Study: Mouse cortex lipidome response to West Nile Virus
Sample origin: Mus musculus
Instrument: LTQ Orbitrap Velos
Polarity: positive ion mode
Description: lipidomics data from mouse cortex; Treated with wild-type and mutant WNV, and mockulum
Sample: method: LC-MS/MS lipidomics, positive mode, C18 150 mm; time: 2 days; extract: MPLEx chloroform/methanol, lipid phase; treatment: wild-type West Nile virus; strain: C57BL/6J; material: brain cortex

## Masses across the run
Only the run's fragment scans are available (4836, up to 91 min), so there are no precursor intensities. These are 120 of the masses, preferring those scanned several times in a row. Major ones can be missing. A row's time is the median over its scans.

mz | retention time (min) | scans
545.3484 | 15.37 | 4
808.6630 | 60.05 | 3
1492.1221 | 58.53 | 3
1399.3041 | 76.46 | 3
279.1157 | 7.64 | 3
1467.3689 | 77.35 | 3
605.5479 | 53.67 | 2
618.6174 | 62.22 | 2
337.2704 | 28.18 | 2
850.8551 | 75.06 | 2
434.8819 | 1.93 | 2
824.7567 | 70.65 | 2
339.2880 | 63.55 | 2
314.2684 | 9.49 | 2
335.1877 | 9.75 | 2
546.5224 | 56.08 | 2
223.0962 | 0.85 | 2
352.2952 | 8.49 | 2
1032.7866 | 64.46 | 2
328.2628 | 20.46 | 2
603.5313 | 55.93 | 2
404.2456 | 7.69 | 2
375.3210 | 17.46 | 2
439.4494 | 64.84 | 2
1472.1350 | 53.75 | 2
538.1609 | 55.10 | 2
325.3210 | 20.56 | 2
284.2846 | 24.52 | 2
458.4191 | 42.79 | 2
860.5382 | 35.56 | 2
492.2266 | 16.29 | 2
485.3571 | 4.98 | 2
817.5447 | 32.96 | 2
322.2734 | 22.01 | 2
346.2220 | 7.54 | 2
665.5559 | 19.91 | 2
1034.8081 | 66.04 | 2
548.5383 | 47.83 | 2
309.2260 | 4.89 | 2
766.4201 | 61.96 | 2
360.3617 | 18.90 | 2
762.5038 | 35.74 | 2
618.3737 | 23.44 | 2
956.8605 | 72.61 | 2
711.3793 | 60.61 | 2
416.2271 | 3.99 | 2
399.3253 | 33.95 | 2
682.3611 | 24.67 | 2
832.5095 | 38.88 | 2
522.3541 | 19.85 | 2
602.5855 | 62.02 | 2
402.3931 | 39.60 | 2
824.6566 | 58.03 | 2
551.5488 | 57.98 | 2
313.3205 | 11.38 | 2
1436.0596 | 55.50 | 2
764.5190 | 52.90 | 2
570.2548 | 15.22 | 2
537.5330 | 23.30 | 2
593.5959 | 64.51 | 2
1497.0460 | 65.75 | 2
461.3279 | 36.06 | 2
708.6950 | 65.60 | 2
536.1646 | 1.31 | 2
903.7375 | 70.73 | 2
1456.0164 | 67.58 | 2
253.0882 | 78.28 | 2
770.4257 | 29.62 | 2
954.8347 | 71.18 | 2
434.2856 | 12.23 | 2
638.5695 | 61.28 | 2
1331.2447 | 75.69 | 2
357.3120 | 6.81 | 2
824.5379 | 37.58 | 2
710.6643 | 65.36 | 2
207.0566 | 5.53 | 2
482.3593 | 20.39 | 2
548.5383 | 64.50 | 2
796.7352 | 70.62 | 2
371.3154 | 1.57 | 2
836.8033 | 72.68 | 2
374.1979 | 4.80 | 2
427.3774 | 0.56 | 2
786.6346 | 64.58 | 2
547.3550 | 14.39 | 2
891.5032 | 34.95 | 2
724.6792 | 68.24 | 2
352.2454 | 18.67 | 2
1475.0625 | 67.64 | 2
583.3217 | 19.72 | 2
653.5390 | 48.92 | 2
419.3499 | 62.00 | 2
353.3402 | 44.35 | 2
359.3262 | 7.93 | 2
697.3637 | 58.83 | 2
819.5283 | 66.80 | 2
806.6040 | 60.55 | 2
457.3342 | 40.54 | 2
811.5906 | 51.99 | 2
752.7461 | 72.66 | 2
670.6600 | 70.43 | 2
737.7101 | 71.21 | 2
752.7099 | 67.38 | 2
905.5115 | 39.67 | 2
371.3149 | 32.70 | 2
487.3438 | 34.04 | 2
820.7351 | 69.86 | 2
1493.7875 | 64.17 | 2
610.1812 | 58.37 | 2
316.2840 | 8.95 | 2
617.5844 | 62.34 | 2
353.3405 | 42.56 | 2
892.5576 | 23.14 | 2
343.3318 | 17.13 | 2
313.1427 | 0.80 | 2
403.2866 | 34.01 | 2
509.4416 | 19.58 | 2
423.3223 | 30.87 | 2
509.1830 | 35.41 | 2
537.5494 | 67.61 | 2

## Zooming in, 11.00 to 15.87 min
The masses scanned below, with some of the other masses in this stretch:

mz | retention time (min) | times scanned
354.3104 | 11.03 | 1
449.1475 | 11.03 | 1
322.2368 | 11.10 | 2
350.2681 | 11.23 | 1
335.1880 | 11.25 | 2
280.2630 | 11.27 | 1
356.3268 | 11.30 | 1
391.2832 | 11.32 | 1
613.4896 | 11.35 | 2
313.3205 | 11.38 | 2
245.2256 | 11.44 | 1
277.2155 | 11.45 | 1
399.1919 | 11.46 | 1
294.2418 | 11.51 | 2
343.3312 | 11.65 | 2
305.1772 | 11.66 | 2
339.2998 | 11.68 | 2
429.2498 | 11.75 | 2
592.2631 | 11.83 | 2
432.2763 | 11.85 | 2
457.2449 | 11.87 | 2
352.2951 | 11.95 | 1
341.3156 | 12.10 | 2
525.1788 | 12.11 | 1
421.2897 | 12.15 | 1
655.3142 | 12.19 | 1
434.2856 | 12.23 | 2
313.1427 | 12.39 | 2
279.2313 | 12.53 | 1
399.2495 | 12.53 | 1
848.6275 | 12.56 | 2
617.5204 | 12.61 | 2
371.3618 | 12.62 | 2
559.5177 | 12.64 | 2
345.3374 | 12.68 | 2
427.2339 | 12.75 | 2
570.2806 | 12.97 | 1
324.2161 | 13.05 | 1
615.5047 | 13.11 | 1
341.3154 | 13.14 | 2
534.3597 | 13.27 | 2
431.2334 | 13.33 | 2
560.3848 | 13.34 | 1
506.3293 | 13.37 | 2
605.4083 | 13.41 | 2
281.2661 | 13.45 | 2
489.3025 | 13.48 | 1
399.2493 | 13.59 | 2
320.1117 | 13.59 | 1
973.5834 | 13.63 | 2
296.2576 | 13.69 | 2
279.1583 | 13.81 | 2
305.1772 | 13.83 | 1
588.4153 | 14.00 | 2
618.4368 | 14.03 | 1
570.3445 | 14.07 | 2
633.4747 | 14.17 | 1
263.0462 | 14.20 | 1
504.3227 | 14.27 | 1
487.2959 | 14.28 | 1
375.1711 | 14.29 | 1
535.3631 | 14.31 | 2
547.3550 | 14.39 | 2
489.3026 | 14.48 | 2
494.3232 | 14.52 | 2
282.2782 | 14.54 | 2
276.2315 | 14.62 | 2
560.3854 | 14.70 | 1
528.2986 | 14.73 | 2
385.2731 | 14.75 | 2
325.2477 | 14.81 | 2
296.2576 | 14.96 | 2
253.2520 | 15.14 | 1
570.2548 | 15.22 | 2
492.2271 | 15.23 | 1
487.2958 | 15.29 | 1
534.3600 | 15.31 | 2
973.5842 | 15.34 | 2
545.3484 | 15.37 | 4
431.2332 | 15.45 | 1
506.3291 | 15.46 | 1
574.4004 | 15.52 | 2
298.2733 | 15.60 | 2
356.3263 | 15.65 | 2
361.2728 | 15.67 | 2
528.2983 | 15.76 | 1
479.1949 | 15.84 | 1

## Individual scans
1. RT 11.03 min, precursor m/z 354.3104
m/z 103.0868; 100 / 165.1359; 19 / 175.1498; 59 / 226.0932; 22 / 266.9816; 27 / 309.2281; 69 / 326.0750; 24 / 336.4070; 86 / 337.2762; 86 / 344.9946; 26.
Ion formula probably C20H40N3O2+. A better scan would help confirm this. Much of the strong signal is not assigned to this ion.

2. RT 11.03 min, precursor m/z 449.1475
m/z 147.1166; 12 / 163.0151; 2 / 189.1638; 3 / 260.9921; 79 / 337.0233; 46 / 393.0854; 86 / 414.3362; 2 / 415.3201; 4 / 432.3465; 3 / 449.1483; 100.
Precursor loses C4H8 to 393.0854. Low-mass fragments fit 147.1166 C11H15+. Candidate ion formulas, none certain: C20H25N4O6S+ 0.43; C19H31O8P2+ 0.34; C24H27NaO5P+ 0.12.

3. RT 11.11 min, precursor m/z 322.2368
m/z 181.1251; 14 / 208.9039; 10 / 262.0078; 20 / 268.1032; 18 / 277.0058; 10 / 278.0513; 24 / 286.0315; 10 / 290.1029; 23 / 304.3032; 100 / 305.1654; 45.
Ion formula probably C19H32NO3+. A better scan would help confirm this. Much of the strong signal is not assigned to this ion.

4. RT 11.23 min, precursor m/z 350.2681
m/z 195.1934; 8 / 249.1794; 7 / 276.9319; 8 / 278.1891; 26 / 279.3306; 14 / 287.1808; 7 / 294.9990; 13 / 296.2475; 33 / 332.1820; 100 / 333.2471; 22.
Ion formula probably C21H36NO3+. Much of the strong signal is not assigned to this ion.

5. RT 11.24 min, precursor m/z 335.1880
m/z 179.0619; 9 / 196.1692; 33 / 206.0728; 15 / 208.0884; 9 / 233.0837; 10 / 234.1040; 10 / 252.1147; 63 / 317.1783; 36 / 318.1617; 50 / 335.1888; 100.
C19H28ClN2O+; most likely C19H27ClN2O as [M+H]+. No structure assigned. Estimated probability 0.88.
Peak formulas, by exact mass: 335.1888 precursor; 318.1617 C19H25ClNO+ loss of NH3; 317.1783 C19H26ClN2+ loss of H2O; 252.1147 C14H19ClNO+ loss of C5H9N; 234.1040 C14H17ClN+; 233.0837 C13H14ClN2+; 208.0884 C12H15ClN+; 206.0728 C12H13ClN+; 196.1692 C12H22NO+; 179.0619 C11H12Cl+

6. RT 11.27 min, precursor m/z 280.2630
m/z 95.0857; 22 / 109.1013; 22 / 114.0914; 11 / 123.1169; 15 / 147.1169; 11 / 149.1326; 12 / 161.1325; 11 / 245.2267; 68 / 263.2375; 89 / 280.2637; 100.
Probably FA 18:2 amide, C18H33NO, as [M+H]+. Estimated probability 0.75.
Peak formulas, by exact mass: 280.2637 precursor; 263.2375 C18H31O+ loss of NH3; 245.2267 C18H29+ loss of H2O + NH3; 149.1326 C11H17+; 147.1169 C11H15+; 123.1169 C9H15+; 114.0914 C6H12NO+; 109.1013 C8H13+; 95.0857 C7H11+

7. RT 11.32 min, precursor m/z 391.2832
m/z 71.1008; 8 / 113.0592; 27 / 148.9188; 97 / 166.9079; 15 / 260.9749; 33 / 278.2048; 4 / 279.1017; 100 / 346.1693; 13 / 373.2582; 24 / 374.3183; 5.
Ion formula probably C24H39O4+. Much of the strong signal is not assigned to this ion.

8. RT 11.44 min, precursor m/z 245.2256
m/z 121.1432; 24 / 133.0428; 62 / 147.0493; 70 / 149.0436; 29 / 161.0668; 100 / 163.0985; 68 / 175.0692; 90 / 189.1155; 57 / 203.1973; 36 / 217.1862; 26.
Ion formula C18H29+; adduct and structure open. A better scan would help confirm this. Much of the strong signal is not assigned to this ion.

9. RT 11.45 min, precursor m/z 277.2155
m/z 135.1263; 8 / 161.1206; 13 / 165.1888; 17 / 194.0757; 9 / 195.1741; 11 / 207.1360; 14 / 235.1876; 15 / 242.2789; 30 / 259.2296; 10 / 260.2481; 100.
Ion formula C18H29O2+; adduct and structure open. A better scan would help confirm this. Much of the strong signal is not assigned to this ion.

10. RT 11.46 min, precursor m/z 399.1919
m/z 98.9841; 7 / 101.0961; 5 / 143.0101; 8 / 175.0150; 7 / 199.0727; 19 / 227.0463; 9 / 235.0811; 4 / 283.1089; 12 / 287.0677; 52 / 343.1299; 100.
Precursor loses C4H8 to 343.1299. Candidate ion formulas, none certain: C20H32O6P+ 0.54; C25H28NaO3+ 0.09. Top candidate: [M+H]+ of C20H31O6P. If C20H32O6P+: assigned ions: 343.1299 C16H24O6P+, 287.0677 C12H16O6P+, 283.1089 C14H20O4P+, 227.0463 C10H12O4P+, 199.0727 C6H16O5P+, 175.0150 C6H8O4P+, 143.0101 C2H8O5P+, 101.0961 C6H13O+, 98.9841 H4O4P+.

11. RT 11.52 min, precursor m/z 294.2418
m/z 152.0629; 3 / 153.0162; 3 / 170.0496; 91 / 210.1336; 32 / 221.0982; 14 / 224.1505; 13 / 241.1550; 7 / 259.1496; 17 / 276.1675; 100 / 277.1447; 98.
Ion formula probably C18H32NO2+. Much of the strong signal is not assigned to this ion.

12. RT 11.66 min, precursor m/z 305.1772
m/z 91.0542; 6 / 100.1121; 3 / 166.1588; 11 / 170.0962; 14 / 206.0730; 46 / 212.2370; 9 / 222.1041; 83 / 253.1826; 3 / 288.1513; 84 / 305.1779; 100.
C18H26ClN2+; most likely C18H25ClN2 as [M+H]+. No structure assigned. Estimated probability 0.86.
Peak formulas, by exact mass: 305.1779 precursor; 288.1513 C18H23ClN+ loss of NH3; 222.1041 C13H17ClN+ loss of C5H9N; 206.0730 C12H13ClN+ loss of C6H13N; 170.0962 C12H12N+; 166.1588 C11H20N+; 91.0542 C7H7+

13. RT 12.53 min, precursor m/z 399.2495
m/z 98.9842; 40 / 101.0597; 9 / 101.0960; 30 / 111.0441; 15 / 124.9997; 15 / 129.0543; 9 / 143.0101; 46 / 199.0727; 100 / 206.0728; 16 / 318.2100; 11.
Tentatively Tri(butoxyethyl)phosphate, CCCCOCCOP(=O)(OCCOCCCC)OCCOCCCC (C18H39O7P, [M+H]+). Estimated probability 0.52. Likely class: Organic phosphoric acids and derivatives.
Ranked candidates for C18H39O7P [M+H]+: 52% Tri(butoxyethyl)phosphate, CCCCOCCOP(=O)(OCCOCCCC)OCCOCCCC; 48% other
Peak formulas, by exact mass: 199.0727 C6H16O5P+; 143.0101 C2H8O5P+; 129.0543 C6H9O3+; 124.9997 C2H6O4P+; 111.0441 C6H7O2+; 101.0960 C6H13O+; 101.0597 C5H9O2+; 98.9842 H4O4P+

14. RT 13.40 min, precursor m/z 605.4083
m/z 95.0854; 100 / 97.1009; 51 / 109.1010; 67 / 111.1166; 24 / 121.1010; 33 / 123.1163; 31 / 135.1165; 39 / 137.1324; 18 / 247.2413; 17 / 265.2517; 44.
Low-mass fragments fit 137.1324 C10H17+, 135.1165 C10H15+, 123.1163 C9H15+, 121.1010 C9H13+, 111.1166 C8H15+, 109.1010 C8H13+, 97.1009 C7H13+, 95.0854 C7H11+. Candidate ion formulas, none certain: C41H53N2O2+ 0.15.

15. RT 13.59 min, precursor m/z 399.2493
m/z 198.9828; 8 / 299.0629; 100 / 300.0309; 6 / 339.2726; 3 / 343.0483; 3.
Ion formula C18H40O7P+; adduct and structure open. A better scan would help confirm this. Much of the strong signal is not assigned to this ion.

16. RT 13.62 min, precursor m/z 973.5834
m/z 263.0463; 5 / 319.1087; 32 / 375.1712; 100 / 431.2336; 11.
Ion formula probably C58H87O8P2+. Estimated probability 0.83.
Peak formulas, by exact mass: 375.1712 C21H28O4P+; 319.1087 C17H20O4P+; 263.0463 C13H12O4P+

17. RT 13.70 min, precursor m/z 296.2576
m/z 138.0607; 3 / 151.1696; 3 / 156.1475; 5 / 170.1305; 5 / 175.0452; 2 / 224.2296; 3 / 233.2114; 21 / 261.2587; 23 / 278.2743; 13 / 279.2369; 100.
Ion formula C18H34NO2+; adduct and structure open. A better scan would help confirm this. Much of the strong signal is not assigned to this ion.

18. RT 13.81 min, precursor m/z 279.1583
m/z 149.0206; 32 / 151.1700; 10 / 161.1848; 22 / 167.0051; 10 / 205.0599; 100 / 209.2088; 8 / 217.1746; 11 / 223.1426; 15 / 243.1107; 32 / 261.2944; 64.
Ion formula C16H23O4+; adduct and structure open. A better scan would help confirm this. Much of the strong signal is not assigned to this ion.

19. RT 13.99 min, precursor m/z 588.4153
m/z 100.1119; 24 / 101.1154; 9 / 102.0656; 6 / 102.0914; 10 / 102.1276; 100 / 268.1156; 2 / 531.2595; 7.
Low-mass fragments fit 102.1276 C6H16N+, 102.0914 C5H12NO+, 102.0656 C3H8N3O+, 100.1119 C6H14N+.

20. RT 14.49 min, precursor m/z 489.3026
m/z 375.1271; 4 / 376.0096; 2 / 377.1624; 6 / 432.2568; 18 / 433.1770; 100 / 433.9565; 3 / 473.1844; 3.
Ion formula probably C29H44O4P+. What was isolated is the M+2 isotope of that ion.

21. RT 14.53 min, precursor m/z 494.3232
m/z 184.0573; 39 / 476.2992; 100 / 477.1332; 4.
Ion formula probably C24H49NO7P+. Much of the strong signal is not assigned to this ion.

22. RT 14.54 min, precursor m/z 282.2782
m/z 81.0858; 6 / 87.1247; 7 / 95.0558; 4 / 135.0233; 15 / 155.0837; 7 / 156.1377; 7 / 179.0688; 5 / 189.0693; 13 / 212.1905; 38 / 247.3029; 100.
Ion formula probably C18H36NO+. Much of the strong signal is not assigned to this ion.

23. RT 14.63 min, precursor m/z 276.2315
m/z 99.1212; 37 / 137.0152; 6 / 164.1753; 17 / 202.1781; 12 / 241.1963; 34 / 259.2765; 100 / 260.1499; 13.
Ion formula C18H30NO+; adduct and structure open. A better scan would help confirm this. Much of the strong signal is not assigned to this ion.

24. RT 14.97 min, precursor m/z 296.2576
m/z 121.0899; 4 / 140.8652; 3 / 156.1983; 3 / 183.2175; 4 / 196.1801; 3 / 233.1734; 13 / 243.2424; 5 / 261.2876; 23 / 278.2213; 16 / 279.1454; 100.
Ion formula probably C18H34NO2+. Much of the strong signal is not assigned to this ion.

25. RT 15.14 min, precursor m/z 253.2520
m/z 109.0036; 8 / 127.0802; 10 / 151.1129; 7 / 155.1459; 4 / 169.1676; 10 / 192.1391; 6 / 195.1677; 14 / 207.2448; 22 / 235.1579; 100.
Ion formula C17H33O+; adduct and structure open. A better scan would help confirm this. Much of the strong signal is not assigned to this ion.

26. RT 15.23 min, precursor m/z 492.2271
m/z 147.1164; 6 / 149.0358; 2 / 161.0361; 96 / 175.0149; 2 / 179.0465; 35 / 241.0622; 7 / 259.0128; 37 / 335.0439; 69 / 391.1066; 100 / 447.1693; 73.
Precursor loses C2H7N to 447.1693. Low-mass fragments fit 147.1164 C11H15+. Candidate ion formulas, none certain: C22H40NO7P2+ 0.13.

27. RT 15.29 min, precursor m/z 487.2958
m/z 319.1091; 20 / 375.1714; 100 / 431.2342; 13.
Tentatively CC(C)(C)c1cc2c(c(C(C)(C)C)c1)OP(=O)(O)Oc1c(cc(C(C)(C)C)cc1C(C)(C)C)C2 (C29H43O4P, [M+H]+). Estimated probability 0.54. Likely class: Organic phosphoric acids and derivatives.
Ranked candidates for C29H43O4P [M+H]+: 54% CC(C)(C)c1cc2c(c(C(C)(C)C)c1)OP(=O)(O)Oc1c(cc(C(C)(C)C)cc1C(C)(C)C)C2; 4% CC(C)(C)c1ccc2c(C(C)(C)C)c1Cc1c(C(C)(C)C)ccc(c1C(C)(C)C)OP(=O)(O)O2; 4% COP1(=O)Oc2c(cc(C(C)(C)C)cc2C(C)(C)C)-c2cc(C(C)(C)C)cc(C(C)(C)C)c2O1; 4% CC(C)(C)c1cc2c(c(C(C)(C)C)c1)Cc1c(cc(C(C)(C)C)cc1C(C)(C)C)OP(=O)(O)O2; 34% other
Peak formulas, by exact mass: 431.2342 C25H36O4P+ loss of C4H8; 375.1714 C21H28O4P+; 319.1091 C17H20O4P+

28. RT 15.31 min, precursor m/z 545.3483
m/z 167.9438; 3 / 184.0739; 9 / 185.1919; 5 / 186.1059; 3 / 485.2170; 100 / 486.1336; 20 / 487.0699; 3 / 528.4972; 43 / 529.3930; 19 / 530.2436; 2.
Ion formula probably C31H50N2O4P+. Another ion of the same compound would help confirm this. Much of the strong signal is not assigned to this ion.

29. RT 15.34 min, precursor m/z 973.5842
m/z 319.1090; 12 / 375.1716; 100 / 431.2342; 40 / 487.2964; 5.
Appears at about the same time as scan 27, and together they fit one molecule, C29H43O4P, as [M+H]+ there and [2M+H]+ here. That would make the ion C58H87O8P2+.
Peak formulas, by exact mass: 431.2342 C25H36O4P+; 375.1716 C21H28O4P+; 319.1090 C17H20O4P+

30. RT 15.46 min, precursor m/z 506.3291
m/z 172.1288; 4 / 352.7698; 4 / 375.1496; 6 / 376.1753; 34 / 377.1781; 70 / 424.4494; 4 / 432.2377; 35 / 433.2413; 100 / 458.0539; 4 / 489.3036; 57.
Precursor loses NH3 to 489.3036. Candidate ion formulas, none certain: C29H48NO4S+ 0.33.

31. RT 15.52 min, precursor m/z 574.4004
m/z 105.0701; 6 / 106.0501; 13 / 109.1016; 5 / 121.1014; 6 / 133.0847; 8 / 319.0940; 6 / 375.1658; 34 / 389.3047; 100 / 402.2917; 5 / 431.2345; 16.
Low-mass fragments fit 121.1014 C9H13+, 109.1016 C8H13+, 106.0501 C3H8NO3+, 105.0701 C8H9+.

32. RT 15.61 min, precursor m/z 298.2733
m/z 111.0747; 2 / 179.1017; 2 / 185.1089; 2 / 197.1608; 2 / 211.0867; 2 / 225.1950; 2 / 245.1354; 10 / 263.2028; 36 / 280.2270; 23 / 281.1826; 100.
Ion formula probably C18H36NO2+. A better scan would help confirm this. Much of the strong signal is not assigned to this ion.

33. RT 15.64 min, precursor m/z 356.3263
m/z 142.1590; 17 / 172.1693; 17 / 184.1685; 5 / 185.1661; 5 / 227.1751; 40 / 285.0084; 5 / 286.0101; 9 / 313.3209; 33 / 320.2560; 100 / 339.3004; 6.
Precursor loses HNCO to 313.3209. Low-mass fragments fit 142.1590 C9H20N+.

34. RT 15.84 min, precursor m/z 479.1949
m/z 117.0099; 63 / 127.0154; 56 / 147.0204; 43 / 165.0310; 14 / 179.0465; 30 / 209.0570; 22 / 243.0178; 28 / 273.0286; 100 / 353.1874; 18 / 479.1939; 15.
C21H37O8P2+; most likely C21H36O8P2 as [M+H]+. No structure assigned. Estimated probability 0.81.
Ranked candidates for C21H36O8P2 [M+H]+: 13% COP(=O)(OC)OCC1(CO)COP(Oc2ccc(C(C)(C)C)cc2C(C)(C)C)OC1 (in silico); 87% other
Peak formulas, by exact mass: 479.1939 precursor; 353.1874 C19H30O4P+; 273.0286 C7H15O7P2+; 243.0178 C6H13O6P2+; 209.0570 C7H14O5P+; 179.0465 C6H12O4P+; 165.0310 C5H10O4P+; 147.0204 C5H8O3P+; 127.0154 C2H8O4P+

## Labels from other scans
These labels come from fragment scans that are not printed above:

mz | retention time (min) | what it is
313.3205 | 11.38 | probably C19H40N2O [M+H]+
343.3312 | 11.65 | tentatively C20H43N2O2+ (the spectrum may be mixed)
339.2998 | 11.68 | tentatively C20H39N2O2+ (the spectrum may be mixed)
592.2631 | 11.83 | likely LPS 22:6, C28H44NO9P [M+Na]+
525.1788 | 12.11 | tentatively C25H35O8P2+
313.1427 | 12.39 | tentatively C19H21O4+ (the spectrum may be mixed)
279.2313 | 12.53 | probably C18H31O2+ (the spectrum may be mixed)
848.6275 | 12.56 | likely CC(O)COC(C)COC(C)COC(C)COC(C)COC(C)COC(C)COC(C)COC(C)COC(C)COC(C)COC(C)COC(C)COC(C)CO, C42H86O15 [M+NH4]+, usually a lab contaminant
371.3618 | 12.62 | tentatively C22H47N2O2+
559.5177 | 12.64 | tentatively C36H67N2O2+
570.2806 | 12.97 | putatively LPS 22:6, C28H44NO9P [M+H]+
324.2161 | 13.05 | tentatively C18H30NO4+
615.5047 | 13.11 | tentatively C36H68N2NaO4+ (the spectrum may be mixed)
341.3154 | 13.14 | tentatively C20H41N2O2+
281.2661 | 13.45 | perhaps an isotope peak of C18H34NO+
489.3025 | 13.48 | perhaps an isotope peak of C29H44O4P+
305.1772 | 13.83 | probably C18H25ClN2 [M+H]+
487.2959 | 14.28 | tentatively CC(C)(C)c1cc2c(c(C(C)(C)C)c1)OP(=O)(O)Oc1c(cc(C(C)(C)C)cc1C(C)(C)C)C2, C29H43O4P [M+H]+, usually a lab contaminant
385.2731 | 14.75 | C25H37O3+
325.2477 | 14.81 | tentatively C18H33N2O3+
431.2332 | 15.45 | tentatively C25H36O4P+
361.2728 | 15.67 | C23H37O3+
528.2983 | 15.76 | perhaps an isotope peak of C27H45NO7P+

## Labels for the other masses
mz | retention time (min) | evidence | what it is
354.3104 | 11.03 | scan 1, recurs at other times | tentatively C20H40N3O2+ (the spectrum may be mixed) (perhaps background, or a peak's tail)
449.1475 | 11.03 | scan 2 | no label
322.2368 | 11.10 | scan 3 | tentatively C19H32NO3+ (the spectrum may be mixed)
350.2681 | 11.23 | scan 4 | tentatively C21H36NO3+ (the spectrum may be mixed)
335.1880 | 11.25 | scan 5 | probably C19H27ClN2O [M+H]+
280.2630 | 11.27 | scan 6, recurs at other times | likely FA 18:2 amide, C18H33NO [M+H]+ (perhaps background, or a peak's tail)
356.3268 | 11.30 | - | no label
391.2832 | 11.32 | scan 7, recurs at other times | tentatively C24H39O4+ (the spectrum may be mixed) (perhaps background, or a peak's tail)
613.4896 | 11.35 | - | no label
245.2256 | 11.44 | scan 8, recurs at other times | probably C18H29+ (the spectrum may be mixed) (perhaps background, or a peak's tail)
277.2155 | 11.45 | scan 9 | probably C18H29O2+ (the spectrum may be mixed)
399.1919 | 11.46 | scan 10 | no label
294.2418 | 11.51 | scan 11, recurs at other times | tentatively C18H32NO2+ (the spectrum may be mixed) (perhaps background, or a peak's tail)
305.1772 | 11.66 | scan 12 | probably C18H25ClN2 [M+H]+
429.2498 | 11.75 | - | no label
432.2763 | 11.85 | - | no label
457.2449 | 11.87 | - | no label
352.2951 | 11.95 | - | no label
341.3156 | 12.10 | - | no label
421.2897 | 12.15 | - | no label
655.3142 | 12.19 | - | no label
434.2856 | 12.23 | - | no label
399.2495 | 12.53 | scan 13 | tentatively Tri(butoxyethyl)phosphate, C18H39O7P [M+H]+, usually a lab contaminant
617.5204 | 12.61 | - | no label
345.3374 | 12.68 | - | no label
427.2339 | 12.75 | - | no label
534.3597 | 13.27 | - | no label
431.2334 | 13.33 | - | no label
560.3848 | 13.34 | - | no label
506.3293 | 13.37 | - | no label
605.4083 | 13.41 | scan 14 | no label
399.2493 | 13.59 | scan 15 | probably C18H40O7P+ (the spectrum may be mixed)
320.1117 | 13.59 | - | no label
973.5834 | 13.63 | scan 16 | tentatively C58H87O8P2+
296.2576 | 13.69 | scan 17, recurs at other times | probably C18H34NO2+ (the spectrum may be mixed) (perhaps background, or a peak's tail)
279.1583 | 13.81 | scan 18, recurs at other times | probably C16H23O4+ (the spectrum may be mixed) (perhaps background, or a peak's tail)
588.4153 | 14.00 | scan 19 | no label
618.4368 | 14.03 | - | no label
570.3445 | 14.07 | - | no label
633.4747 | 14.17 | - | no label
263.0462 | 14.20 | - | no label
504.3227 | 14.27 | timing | probably [M+NH4]+ of the molecule that gives 487.2959 (C29H43O4P), usually a lab contaminant
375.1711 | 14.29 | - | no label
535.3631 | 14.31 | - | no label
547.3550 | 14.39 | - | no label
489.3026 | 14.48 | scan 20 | perhaps an isotope peak of C29H44O4P+
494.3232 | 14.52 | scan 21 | tentatively C24H49NO7P+ (the spectrum may be mixed)
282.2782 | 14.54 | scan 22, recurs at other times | tentatively C18H36NO+ (the spectrum may be mixed) (perhaps background, or a peak's tail)
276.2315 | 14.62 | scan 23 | probably C18H30NO+ (the spectrum may be mixed)
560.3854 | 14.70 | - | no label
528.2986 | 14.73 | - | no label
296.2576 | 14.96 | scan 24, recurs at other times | tentatively C18H34NO2+ (the spectrum may be mixed) (perhaps background, or a peak's tail)
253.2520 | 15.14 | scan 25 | probably C17H33O+ (the spectrum may be mixed)
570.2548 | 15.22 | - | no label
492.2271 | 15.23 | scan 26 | no label
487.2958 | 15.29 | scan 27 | tentatively CC(C)(C)c1cc2c(c(C(C)(C)C)c1)OP(=O)(O)Oc1c(cc(C(C)(C)C)cc1C(C)(C)C)C2, C29H43O4P [M+H]+, usually a lab contaminant
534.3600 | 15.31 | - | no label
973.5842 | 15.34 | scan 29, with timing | probably [2M+H]+ of the molecule that gives 487.2958 (C29H43O4P), usually a lab contaminant
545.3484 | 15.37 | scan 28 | tentatively C31H50N2O4P+ (the spectrum may be mixed)
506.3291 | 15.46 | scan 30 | no label
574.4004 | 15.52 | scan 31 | no label
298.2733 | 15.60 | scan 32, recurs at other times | tentatively C18H36NO2+ (the spectrum may be mixed) (perhaps background, or a peak's tail)
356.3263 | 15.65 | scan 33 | no label
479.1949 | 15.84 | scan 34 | probably C21H36O8P2 [M+H]+

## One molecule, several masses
- At 14.28 min, 2 masses probably come from one molecule, tentatively CC(C)(C)c1cc2c(c(C(C)(C)C)c1)OP(=O)(O)Oc1c(cc(C(C)(C)C)cc1C(C)(C)C)C2 (C29H43O4P), usually a lab contaminant: 487.2959 [M+H]+ and 504.3227 [M+NH4]+.
- At 15.29 min, 2 masses probably come from one molecule, tentatively CC(C)(C)c1cc2c(c(C(C)(C)C)c1)OP(=O)(O)Oc1c(cc(C(C)(C)C)cc1C(C)(C)C)C2 (C29H43O4P), usually a lab contaminant: 487.2958 [M+H]+ and 973.5842 [2M+H]+.